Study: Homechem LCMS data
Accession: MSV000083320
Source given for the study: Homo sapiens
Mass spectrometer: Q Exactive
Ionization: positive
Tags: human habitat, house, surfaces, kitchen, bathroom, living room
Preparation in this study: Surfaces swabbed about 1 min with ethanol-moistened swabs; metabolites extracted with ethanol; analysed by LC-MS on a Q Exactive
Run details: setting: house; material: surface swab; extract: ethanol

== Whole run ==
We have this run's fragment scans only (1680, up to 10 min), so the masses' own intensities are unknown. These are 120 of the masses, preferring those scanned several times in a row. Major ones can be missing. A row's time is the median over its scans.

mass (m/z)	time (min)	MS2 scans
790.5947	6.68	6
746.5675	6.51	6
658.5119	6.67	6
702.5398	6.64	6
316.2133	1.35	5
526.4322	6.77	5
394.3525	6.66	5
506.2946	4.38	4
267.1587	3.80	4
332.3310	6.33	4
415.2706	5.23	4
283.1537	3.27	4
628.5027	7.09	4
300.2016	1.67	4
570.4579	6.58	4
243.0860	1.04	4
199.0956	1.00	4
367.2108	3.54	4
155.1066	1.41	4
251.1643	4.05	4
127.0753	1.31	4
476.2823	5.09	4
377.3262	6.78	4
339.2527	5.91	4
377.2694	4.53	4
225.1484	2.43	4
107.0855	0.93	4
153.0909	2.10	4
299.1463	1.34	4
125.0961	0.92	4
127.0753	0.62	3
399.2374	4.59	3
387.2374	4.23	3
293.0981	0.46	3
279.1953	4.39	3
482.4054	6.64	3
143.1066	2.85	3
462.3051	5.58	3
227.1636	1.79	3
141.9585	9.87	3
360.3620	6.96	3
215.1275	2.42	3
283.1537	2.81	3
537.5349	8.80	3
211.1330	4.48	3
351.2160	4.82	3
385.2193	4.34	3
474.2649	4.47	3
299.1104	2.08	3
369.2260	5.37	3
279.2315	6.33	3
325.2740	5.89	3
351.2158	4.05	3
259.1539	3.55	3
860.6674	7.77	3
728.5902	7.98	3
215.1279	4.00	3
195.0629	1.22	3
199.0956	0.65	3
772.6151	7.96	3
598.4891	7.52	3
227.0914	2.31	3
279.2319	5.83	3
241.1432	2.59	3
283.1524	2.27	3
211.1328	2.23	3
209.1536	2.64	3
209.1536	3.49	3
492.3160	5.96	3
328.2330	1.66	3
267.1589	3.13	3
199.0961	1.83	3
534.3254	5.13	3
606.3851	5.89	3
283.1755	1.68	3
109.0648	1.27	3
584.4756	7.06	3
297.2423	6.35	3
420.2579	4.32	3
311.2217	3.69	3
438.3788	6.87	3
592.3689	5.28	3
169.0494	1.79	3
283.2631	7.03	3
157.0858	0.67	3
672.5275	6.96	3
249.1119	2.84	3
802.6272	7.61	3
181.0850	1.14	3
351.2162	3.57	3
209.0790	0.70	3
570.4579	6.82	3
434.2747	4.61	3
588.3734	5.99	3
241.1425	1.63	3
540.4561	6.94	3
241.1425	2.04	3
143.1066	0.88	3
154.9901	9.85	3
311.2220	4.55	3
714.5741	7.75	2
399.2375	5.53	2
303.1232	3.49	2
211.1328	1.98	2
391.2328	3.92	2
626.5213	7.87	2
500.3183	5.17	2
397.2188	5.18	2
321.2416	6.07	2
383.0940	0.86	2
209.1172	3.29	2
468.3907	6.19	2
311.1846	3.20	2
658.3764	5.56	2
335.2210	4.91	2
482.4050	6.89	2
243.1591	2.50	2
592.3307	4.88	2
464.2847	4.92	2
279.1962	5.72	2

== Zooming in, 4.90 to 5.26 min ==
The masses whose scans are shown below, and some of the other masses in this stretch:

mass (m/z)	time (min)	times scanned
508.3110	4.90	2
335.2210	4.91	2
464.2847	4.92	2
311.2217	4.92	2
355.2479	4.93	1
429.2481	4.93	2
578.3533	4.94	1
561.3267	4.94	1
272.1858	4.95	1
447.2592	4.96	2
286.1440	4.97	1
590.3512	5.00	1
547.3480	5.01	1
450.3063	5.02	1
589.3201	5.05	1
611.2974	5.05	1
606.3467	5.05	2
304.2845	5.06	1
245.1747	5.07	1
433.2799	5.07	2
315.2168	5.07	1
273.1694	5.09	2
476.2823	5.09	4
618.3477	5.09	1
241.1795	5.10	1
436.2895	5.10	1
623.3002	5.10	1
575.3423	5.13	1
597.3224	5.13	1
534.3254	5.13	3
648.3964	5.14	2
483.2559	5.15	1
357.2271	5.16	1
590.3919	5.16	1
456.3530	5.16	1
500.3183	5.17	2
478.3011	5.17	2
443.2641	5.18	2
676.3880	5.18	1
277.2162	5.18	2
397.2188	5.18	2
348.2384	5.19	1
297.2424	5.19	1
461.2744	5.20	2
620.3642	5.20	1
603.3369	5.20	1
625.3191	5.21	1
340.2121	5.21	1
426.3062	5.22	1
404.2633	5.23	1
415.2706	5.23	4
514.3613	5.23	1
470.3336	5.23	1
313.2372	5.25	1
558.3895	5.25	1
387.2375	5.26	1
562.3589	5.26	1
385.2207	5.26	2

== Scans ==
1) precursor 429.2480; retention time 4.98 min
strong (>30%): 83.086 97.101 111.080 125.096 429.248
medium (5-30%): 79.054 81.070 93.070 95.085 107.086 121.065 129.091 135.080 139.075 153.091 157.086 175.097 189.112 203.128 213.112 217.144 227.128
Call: Ion formula probably C22H37O8+.
Peaks:
- 79.054 C6H7+
- 81.070 C6H9+
- 83.086 C6H11+
- 93.070 C7H9+
- 95.085 C7H11+
- 97.101 C7H13+
- 107.086 C8H11+
- 111.080 C7H11O+
- 121.065 C8H9O+
- 129.091 C7H13O2+
- 139.075 C8H11O2+
- 153.091 C9H13O2+
- 157.086 C8H13O3+
- 175.097 C8H15O4+
- 189.112 C9H17O4+
- 203.128 C10H19O4+
- 213.112 C11H17O4+
- 217.144 C11H21O4+
- 227.128 C12H19O4+
- 429.248 precursor

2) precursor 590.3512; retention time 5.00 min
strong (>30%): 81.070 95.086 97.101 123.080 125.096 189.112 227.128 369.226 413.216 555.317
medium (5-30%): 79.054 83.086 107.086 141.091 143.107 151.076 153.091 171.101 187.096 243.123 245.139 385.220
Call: Ion formula probably C29H52NO11+.
Peaks:
- 79.054 C6H7+
- 81.070 C6H9+
- 83.086 C6H11+
- 95.086 C7H11+
- 97.101 C7H13+
- 107.086 C8H11+
- 123.080 C8H11O+
- 141.091 C8H13O2+
- 143.107 C8H15O2+
- 151.076 C9H11O2+
- 153.091 C9H13O2+
- 171.101 C9H15O3+
- 187.096 C9H15O4+
- 189.112 C9H17O4+
- 227.128 C12H19O4+
- 243.123 C12H19O5+
- 245.139 C12H21O5+
- 369.226 C20H33O6+
- 385.220 C20H33O7+
- 413.216 C21H33O8+
- 555.317 C29H47O10+ (H2O + NH3 lost)

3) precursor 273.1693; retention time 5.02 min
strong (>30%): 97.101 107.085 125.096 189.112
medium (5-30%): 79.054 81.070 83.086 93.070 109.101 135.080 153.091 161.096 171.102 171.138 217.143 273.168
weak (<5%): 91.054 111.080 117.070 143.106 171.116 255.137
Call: Ion C14H25O5+, likely [M+H]+ of C14H24O5; structure open.
Peaks:
- 79.054 C6H7+
- 81.070 C6H9+
- 83.086 C6H11+
- 91.054 C7H7+
- 93.070 C7H9+
- 97.101 C7H13+
- 107.085 C8H11+
- 109.101 C8H13+
- 111.080 C7H11O+
- 143.106 C8H15O2+
- 153.091 C9H13O2+
- 161.096 C11H13O+
- 171.102 C9H15O3+
- 171.138 C10H19O2+
- 189.112 C9H17O4+ (C5H8O lost)
- 217.143 C11H21O4+ (C3H4O lost)
- 273.168 precursor

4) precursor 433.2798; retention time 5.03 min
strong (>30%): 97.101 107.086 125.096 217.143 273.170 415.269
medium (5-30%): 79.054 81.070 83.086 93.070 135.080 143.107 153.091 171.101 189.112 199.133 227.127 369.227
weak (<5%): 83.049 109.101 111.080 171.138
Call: Ion formula probably C22H41O8+.
Peaks:
- 79.054 C6H7+
- 81.070 C6H9+
- 83.086 C6H11+
- 93.070 C7H9+
- 97.101 C7H13+
- 107.086 C8H11+
- 109.101 C8H13+
- 143.107 C8H15O2+
- 153.091 C9H13O2+
- 171.101 C9H15O3+
- 171.138 C10H19O2+
- 189.112 C9H17O4+
- 199.133 C11H19O3+
- 217.143 C11H21O4+
- 227.127 C12H19O4+
- 273.170 C14H25O5+
- 369.227 C20H33O6+
- 415.269 C22H39O7+ (H2O lost)

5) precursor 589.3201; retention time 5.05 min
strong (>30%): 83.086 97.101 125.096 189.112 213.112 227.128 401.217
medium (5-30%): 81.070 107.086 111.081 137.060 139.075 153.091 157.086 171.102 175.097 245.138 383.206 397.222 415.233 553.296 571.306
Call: Ion formula probably C29H49O12+.
Peaks:
- 81.070 C6H9+
- 83.086 C6H11+
- 97.101 C7H13+
- 107.086 C8H11+
- 111.081 C7H11O+
- 137.060 C8H9O2+
- 139.075 C8H11O2+
- 153.091 C9H13O2+
- 157.086 C8H13O3+
- 171.102 C9H15O3+
- 175.097 C8H15O4+
- 189.112 C9H17O4+
- 213.112 C11H17O4+
- 227.128 C12H19O4+
- 245.138 C12H21O5+
- 383.206 C20H31O7+
- 397.222 C21H33O7+
- 401.217 C20H33O8+
- 415.233 C21H35O8+

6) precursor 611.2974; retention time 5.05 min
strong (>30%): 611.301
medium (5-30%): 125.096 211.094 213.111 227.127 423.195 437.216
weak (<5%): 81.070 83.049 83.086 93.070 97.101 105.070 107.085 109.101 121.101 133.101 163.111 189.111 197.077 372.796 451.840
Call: Small ions: 133.101 C10H13+, 121.101 C9H13+, 109.101 C8H13+, 107.085 C8H11+, 105.070 C8H9+, 97.101 C7H13+, 93.070 C7H9+, 83.086 C6H11+, 83.049 C5H7O+, 81.070 C6H9+.

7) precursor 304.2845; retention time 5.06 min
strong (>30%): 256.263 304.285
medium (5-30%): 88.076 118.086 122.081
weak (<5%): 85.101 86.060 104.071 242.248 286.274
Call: [M+H]+ of C17H37NO3; a weak lead is N,N-bis(2-hydroxyethyl)tridecan-1-amine oxide, CCCCCCCCCCCCC[N+]([O-])(CCO)CCO or something close to it.
Peaks:
- 88.076 C4H10NO+
- 118.086 C5H12NO2+
- 122.081 C4H12NO3+
- 256.263 C16H34NO+ (CH4O2 lost)
- 286.274 C17H36NO2+ (H2O lost)
- 304.285 precursor

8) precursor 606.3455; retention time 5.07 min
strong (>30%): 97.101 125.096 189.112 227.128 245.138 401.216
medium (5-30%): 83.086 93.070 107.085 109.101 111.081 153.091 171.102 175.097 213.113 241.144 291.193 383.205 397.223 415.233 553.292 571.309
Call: Ion formula probably C29H52NO12+.
Peaks:
- 83.086 C6H11+
- 93.070 C7H9+
- 97.101 C7H13+
- 107.085 C8H11+
- 109.101 C8H13+
- 111.081 C7H11O+
- 153.091 C9H13O2+
- 171.102 C9H15O3+
- 175.097 C8H15O4+
- 189.112 C9H17O4+
- 213.113 C11H17O4+
- 227.128 C12H19O4+
- 241.144 C13H21O4+
- 245.138 C12H21O5+
- 397.223 C21H33O7+
- 401.216 C20H33O8+
- 415.233 C21H35O8+
- 571.309 C29H47O11+ (H2O + NH3 lost)

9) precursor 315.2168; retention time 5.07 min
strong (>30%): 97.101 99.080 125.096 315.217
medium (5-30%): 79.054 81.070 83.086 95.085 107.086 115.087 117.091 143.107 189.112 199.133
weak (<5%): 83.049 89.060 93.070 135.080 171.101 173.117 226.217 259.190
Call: Ion formula probably C17H31O5+.
Peaks:
- 79.054 C6H7+
- 81.070 C6H9+
- 83.049 C5H7O+
- 83.086 C6H11+
- 95.085 C7H11+
- 97.101 C7H13+
- 99.080 C6H11O+
- 107.086 C8H11+
- 117.091 C6H13O2+
- 143.107 C8H15O2+
- 171.101 C9H15O3+
- 173.117 C9H17O3+
- 189.112 C9H17O4+
- 199.133 C11H19O3+
- 315.217 precursor

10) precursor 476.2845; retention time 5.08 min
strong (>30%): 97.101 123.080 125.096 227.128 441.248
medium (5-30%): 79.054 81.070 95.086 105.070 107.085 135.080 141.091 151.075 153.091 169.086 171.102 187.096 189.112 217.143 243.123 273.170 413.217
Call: Neutral losses: H2O + NH3 to 441.248. Formula candidates: C23H42NO9+, score 0.71. The first would be C23H38O9 as [M+NH4]+. Under C23H42NO9+: fragments: 441.248 C23H37O8+, 413.217 C21H33O8+, 273.170 C14H25O5+, 243.123 C12H19O5+, 227.128 C12H19O4+, 217.143 C11H21O4+, 189.112 C9H17O4+, 187.096 C9H15O4+, 171.102 C9H15O3+, 169.086 C9H13O3+, 153.091 C9H13O2+, 151.075 C9H11O2+, 141.091 C8H13O2+, 123.080 C8H11O+, 107.085 C8H11+, 105.070 C8H9+, 97.101 C7H13+, 95.086 C7H11+, 81.070 C6H9+, 79.054 C6H7+.

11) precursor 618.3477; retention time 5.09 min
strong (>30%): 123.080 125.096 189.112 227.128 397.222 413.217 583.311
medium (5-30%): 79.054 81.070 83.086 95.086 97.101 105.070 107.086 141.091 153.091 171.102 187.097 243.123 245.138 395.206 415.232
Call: Ion formula probably C30H52NO12+. This ion alone may not settle the call.
Peaks:
- 79.054 C6H7+
- 81.070 C6H9+
- 83.086 C6H11+
- 95.086 C7H11+
- 97.101 C7H13+
- 105.070 C8H9+
- 107.086 C8H11+
- 123.080 C8H11O+
- 141.091 C8H13O2+
- 153.091 C9H13O2+
- 171.102 C9H15O3+
- 187.097 C9H15O4+
- 189.112 C9H17O4+
- 227.128 C12H19O4+
- 243.123 C12H19O5+
- 245.138 C12H21O5+
- 395.206 C21H31O7+
- 397.222 C21H33O7+
- 413.217 C21H33O8+
- 415.232 C21H35O8+
- 583.311 C30H47O11+ (H2O + NH3 lost)

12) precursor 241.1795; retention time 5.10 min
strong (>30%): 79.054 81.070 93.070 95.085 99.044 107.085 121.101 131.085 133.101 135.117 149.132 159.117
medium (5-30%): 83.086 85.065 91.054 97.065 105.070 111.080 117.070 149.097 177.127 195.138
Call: A weak lead: FA 12:2;O ethyl ester, C14H24O3, [M+H]+.
Peaks:
- 79.054 C6H7+
- 81.070 C6H9+
- 83.086 C6H11+
- 85.065 C5H9O+
- 91.054 C7H7+
- 93.070 C7H9+
- 95.085 C7H11+
- 97.065 C6H9O+
- 99.044 C5H7O2+
- 105.070 C8H9+
- 107.085 C8H11+
- 111.080 C7H11O+
- 117.070 C9H9+
- 121.101 C9H13+
- 131.085 C10H11+
- 135.117 C10H15+
- 149.132 C11H17+ (C3H8O3 lost)
- 159.117 C12H15+
- 177.127 C12H17O+
- 195.138 C12H19O2+ (C2H6O lost)

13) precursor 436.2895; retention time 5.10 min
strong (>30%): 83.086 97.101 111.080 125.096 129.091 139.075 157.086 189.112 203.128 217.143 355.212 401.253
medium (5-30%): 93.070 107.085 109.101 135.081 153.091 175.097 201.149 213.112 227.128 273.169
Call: Ion formula probably C21H42NO8+.
Peaks:
- 83.086 C6H11+
- 93.070 C7H9+
- 97.101 C7H13+
- 107.085 C8H11+
- 109.101 C8H13+
- 111.080 C7H11O+
- 129.091 C7H13O2+
- 139.075 C8H11O2+
- 153.091 C9H13O2+
- 157.086 C8H13O3+
- 175.097 C8H15O4+
- 189.112 C9H17O4+
- 201.149 C11H21O3+
- 203.128 C10H19O4+
- 213.112 C11H17O4+
- 217.143 C11H21O4+
- 227.128 C12H19O4+
- 273.169 C14H25O5+
- 355.212 C19H31O6+
- 401.253 C21H37O7+ (H2O + NH3 lost)

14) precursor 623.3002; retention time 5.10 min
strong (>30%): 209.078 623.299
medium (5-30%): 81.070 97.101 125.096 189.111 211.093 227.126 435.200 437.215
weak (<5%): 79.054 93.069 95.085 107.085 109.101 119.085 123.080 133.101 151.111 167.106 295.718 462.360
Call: Small ions: 133.101 C10H13+, 119.085 C9H11+, 109.101 C8H13+, 107.085 C8H11+, 97.101 C7H13+, 95.085 C7H11+, 93.069 C7H9+, 81.070 C6H9+, 79.054 C6H7+.

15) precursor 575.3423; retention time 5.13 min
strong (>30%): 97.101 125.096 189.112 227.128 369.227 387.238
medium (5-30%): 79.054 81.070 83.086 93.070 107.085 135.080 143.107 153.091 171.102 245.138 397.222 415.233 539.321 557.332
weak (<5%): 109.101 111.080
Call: Ion formula probably C29H51O11+.
Peaks:
- 79.054 C6H7+
- 81.070 C6H9+
- 83.086 C6H11+
- 93.070 C7H9+
- 97.101 C7H13+
- 107.085 C8H11+
- 143.107 C8H15O2+
- 153.091 C9H13O2+
- 171.102 C9H15O3+
- 189.112 C9H17O4+
- 227.128 C12H19O4+
- 245.138 C12H21O5+
- 369.227 C20H33O6+
- 387.238 C20H35O7+
- 397.222 C21H33O7+
- 415.233 C21H35O8+
- 539.321 C29H47O9+ (2 H2O lost)
- 557.332 C29H49O10+ (H2O lost)

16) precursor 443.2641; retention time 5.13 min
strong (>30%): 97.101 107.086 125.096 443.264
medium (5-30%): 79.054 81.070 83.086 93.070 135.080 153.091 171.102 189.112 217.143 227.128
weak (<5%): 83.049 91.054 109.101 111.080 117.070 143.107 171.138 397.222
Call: Ion formula probably C23H39O8+.
Peaks:
- 79.054 C6H7+
- 81.070 C6H9+
- 83.086 C6H11+
- 93.070 C7H9+
- 97.101 C7H13+
- 107.086 C8H11+
- 109.101 C8H13+
- 111.080 C7H11O+
- 153.091 C9H13O2+
- 171.102 C9H15O3+
- 171.138 C10H19O2+
- 189.112 C9H17O4+
- 217.143 C11H21O4+
- 227.128 C12H19O4+
- 443.264 precursor

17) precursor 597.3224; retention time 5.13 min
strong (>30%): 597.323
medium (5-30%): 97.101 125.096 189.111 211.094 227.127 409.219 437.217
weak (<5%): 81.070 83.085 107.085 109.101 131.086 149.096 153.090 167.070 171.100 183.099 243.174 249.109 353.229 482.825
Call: Ion formula probably C29H50NaO11+.
Peaks:
- 81.070 C6H9+
- 83.085 C6H11+
- 97.101 C7H13+
- 107.085 C8H11+
- 109.101 C8H13+
- 131.086 C10H11+
- 149.096 C10H13O+
- 153.090 C9H13O2+
- 167.070 C9H11O3+
- 183.099 C8H16NaO3+
- 189.111 C9H17O4+
- 211.094 C9H16NaO4+
- 227.127 C12H19O4+
- 243.174 C17H23O+
- 249.109 C12H18NaO4+
- 353.229 C18H34NaO5+
- 409.219 C20H34NaO7+
- 597.323 precursor

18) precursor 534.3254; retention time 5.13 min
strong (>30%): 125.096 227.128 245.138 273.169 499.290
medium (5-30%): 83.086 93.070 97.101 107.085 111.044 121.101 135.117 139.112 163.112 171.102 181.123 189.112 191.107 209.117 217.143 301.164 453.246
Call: Small ions: 171.102 C9H15O3+, 163.112 C11H15O+, 139.112 C9H15O+, 135.117 C10H15+, 121.101 C9H13+, 111.044 C6H7O2+, 107.085 C8H11+, 97.101 C7H13+, 93.070 C7H9+, 83.086 C6H11+. Formula candidates: C26H48NO10+, score 0.24.

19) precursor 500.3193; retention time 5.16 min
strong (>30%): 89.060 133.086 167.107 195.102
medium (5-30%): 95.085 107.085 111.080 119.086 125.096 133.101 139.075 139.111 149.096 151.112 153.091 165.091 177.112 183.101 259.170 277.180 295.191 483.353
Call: Small ions: 165.091 C10H13O2+, 153.091 C9H13O2+, 151.112 C10H15O+, 149.096 C10H13O+, 139.111 C9H15O+, 133.101 C10H13+, 133.086 C6H13O3+, 119.086 C9H11+, 111.080 C7H11O+, 107.085 C8H11+, 95.085 C7H11+, 89.060 C4H9O2+.

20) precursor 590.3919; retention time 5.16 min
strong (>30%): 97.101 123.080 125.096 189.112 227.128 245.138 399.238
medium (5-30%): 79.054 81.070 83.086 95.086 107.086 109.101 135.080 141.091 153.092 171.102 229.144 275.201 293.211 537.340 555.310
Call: Small ions: 171.102 C9H15O3+, 153.092 C9H13O2+, 141.091 C8H13O2+, 123.080 C8H11O+, 109.101 C8H13+, 107.086 C8H11+, 97.101 C7H13+, 95.086 C7H11+, 83.086 C6H11+, 81.070 C6H9+, 79.054 C6H7+. Formula candidates: C30H56NO10+, score 0.16.

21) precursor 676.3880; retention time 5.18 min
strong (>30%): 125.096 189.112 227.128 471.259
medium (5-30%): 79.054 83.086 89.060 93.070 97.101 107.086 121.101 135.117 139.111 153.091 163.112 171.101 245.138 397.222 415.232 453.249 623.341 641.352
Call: Ion formula probably C33H58NO13+. This ion alone may not settle the call.
Peaks:
- 79.054 C6H7+
- 83.086 C6H11+
- 89.060 C4H9O2+
- 93.070 C7H9+
- 97.101 C7H13+
- 107.086 C8H11+
- 121.101 C9H13+
- 135.117 C10H15+
- 139.111 C9H15O+
- 153.091 C9H13O2+
- 163.112 C11H15O+
- 171.101 C9H15O3+
- 189.112 C9H17O4+
- 227.128 C12H19O4+
- 245.138 C12H21O5+
- 397.222 C21H33O7+
- 415.232 C21H35O8+
- 453.249 C24H37O8+
- 471.259 C24H39O9+
- 623.341 C33H51O11+ (2 H2O + NH3 lost)
- 641.352 C33H53O12+ (H2O + NH3 lost)

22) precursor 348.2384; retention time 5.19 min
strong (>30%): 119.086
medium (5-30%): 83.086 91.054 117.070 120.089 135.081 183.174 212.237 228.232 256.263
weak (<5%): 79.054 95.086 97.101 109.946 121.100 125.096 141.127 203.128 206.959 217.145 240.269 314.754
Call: Ion formula probably C17H34NO6+. A better scan would help confirm this.
Peaks:
- 83.086 C6H11+
- 91.054 C7H7+
- 97.101 C7H13+
- 117.070 C9H9+
- 119.086 C9H11+
- 183.174 C12H23O+
- 203.128 C10H19O4+
- 212.237 C14H30N+
- 228.232 C14H30NO+

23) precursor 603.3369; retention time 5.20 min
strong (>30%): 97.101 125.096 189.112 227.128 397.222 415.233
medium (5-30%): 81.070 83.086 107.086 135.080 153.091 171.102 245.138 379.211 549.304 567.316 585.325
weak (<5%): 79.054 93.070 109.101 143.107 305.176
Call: Ion formula probably C30H51O12+.
Peaks:
- 79.054 C6H7+
- 81.070 C6H9+
- 83.086 C6H11+
- 93.070 C7H9+
- 97.101 C7H13+
- 107.086 C8H11+
- 143.107 C8H15O2+
- 153.091 C9H13O2+
- 171.102 C9H15O3+
- 189.112 C9H17O4+
- 227.128 C12H19O4+
- 245.138 C12H21O5+
- 379.211 C21H31O6+
- 397.222 C21H33O7+
- 415.233 C21H35O8+
- 549.304 C30H45O9+ (3 H2O lost)
- 567.316 C30H47O10+ (2 H2O lost)
- 585.325 C30H49O11+ (H2O lost)

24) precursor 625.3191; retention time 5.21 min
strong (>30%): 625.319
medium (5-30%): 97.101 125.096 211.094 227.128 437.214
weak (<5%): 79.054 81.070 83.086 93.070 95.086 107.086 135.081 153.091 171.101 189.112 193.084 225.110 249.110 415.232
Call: Ion formula probably C30H50NaO12+.
Peaks:
- 81.070 C6H9+
- 83.086 C6H11+
- 97.101 C7H13+
- 107.086 C8H11+
- 171.101 C9H15O3+
- 189.112 C9H17O4+
- 211.094 C9H16NaO4+
- 227.128 C12H19O4+
- 249.110 C12H18NaO4+
- 437.214 C21H34NaO8+
- 625.319 precursor

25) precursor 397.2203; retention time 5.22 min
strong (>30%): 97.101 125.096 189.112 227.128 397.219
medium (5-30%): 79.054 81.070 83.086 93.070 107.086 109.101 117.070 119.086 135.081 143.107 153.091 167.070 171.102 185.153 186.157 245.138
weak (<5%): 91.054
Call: Small ions: 171.102 C9H15O3+, 143.107 C8H15O2+, 119.086 C9H11+, 117.070 C9H9+, 109.101 C8H13+, 107.086 C8H11+, 97.101 C7H13+, 93.070 C7H9+, 83.086 C6H11+, 81.070 C6H9+, 79.054 C6H7+. Formula candidates: C19H34NaO7+, score 0.11.

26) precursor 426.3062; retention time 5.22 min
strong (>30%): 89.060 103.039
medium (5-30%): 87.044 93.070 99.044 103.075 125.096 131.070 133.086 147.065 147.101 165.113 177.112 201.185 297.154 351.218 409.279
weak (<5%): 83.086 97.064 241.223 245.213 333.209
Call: [M+NH4]+ of C20H40O8; a weak lead is CCCCCCCCOCCOCCOCCOCCOCCOCC(=O)O or something close to it.
Peaks:
- 87.044 C4H7O2+
- 89.060 C4H9O2+
- 93.070 C7H9+
- 97.064 C6H9O+
- 99.044 C5H7O2+
- 103.039 C4H7O3+
- 103.075 C5H11O2+
- 131.070 C6H11O3+
- 133.086 C6H13O3+
- 147.065 C6H11O4+
- 147.101 C7H15O3+
- 165.113 C7H17O4+
- 177.112 C8H17O4+
- 201.185 C12H25O2+
- 297.154 C12H25O8+
- 409.279 C20H41O8+ (NH3 lost)
Candidates for C20H40O8 [M+NH4]+, with the chance of each:
- CCCCCCCCOCCOCCOCCOCCOCCOCC(=O)O (0.26)
- not listed (0.74)

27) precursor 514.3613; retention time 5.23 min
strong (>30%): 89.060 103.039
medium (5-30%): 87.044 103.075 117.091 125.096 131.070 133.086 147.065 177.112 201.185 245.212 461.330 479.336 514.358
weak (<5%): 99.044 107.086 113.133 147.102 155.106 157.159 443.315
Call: Small ions: 133.086 C6H13O3+, 131.070 C6H11O3+, 117.091 C6H13O2+, 103.075 C5H11O2+, 103.039 C4H7O3+, 89.060 C4H9O2+, 87.044 C4H7O2+.

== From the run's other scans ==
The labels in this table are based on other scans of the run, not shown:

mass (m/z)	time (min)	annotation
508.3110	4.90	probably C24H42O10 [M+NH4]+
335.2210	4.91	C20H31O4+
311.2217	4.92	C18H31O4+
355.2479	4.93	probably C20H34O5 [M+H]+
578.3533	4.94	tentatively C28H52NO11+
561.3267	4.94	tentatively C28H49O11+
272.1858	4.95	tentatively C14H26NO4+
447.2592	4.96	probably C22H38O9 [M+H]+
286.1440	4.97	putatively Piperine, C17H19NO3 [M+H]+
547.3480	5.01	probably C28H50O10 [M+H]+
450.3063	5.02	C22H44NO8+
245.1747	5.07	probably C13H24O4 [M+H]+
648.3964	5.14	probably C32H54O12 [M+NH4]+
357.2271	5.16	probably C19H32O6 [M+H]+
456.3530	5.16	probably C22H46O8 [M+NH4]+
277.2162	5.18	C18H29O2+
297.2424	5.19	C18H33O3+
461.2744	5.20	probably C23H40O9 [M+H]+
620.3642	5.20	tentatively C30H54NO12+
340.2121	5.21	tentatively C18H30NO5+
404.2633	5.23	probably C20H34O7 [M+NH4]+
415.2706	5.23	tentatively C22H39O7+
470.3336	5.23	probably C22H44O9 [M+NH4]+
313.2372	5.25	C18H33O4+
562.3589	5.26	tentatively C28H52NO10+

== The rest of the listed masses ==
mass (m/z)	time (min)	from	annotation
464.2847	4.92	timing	probably [M+NH4]+ of the molecule that gives 447.2592 (C22H38O9)
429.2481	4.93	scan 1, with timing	probably [M+H-H2O]+ of the molecule that gives 447.2592 (C22H38O9)
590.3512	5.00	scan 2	tentatively C29H52NO11+
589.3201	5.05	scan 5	tentatively C29H49O12+
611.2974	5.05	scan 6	not assigned
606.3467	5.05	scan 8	tentatively C29H52NO12+
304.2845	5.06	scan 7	tentatively N,N-bis(2-hydroxyethyl)tridecan-1-amine oxide or an isomer, C17H37NO3 [M+H]+, usually a lab contaminant
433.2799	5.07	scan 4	tentatively C22H41O8+
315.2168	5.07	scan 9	tentatively C17H31O5+
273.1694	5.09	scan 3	probably C14H24O5 [M+H]+
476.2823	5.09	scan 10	not assigned
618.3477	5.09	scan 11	tentatively C30H52NO12+
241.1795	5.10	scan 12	tentatively FA 12:2;O ethyl ester, C14H24O3 [M+H]+
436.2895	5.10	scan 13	tentatively C21H42NO8+
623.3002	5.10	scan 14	not assigned
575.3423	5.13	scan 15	tentatively C29H51O11+
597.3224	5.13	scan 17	tentatively C29H50NaO11+
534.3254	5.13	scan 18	not assigned
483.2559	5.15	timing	probably [M+Na]+ of the molecule that gives 461.2744 (C23H40O9)
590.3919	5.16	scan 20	not assigned
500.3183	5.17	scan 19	not assigned
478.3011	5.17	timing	probably [M+NH4]+ of the molecule that gives 461.2744 (C23H40O9)
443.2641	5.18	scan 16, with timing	probably [M+H-H2O]+ of the molecule that gives 461.2744 (C23H40O9)
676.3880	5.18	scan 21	tentatively C33H58NO13+
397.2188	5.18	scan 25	not assigned
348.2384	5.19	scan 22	tentatively C17H34NO6+
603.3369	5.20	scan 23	tentatively C30H51O12+
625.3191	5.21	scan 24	tentatively C30H50NaO12+
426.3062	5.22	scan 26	tentatively CCCCCCCCOCCOCCOCCOCCOCCOCC(=O)O or an isomer, C20H40O8 [M+NH4]+, usually a lab contaminant
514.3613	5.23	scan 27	not assigned
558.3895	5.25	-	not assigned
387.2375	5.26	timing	probably [M+H]+ of the molecule that gives 404.2633 (C20H34O7)
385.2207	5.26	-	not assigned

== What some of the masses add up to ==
- At 4.96 min, 3 masses probably come from one molecule, C22H38O9: 447.2592 [M+H]+, 464.2847 [M+NH4]+ and 429.2481 [M+H-H2O]+.
- At 5.20 min, 4 masses probably come from one molecule, C23H40O9: 461.2744 [M+H]+, 483.2559 [M+Na]+, 478.3011 [M+NH4]+ and 443.2641 [M+H-H2O]+.
- At 5.23 min, 2 masses probably come from one molecule, C20H34O7: 404.2633 [M+NH4]+ and 387.2375 [M+H]+.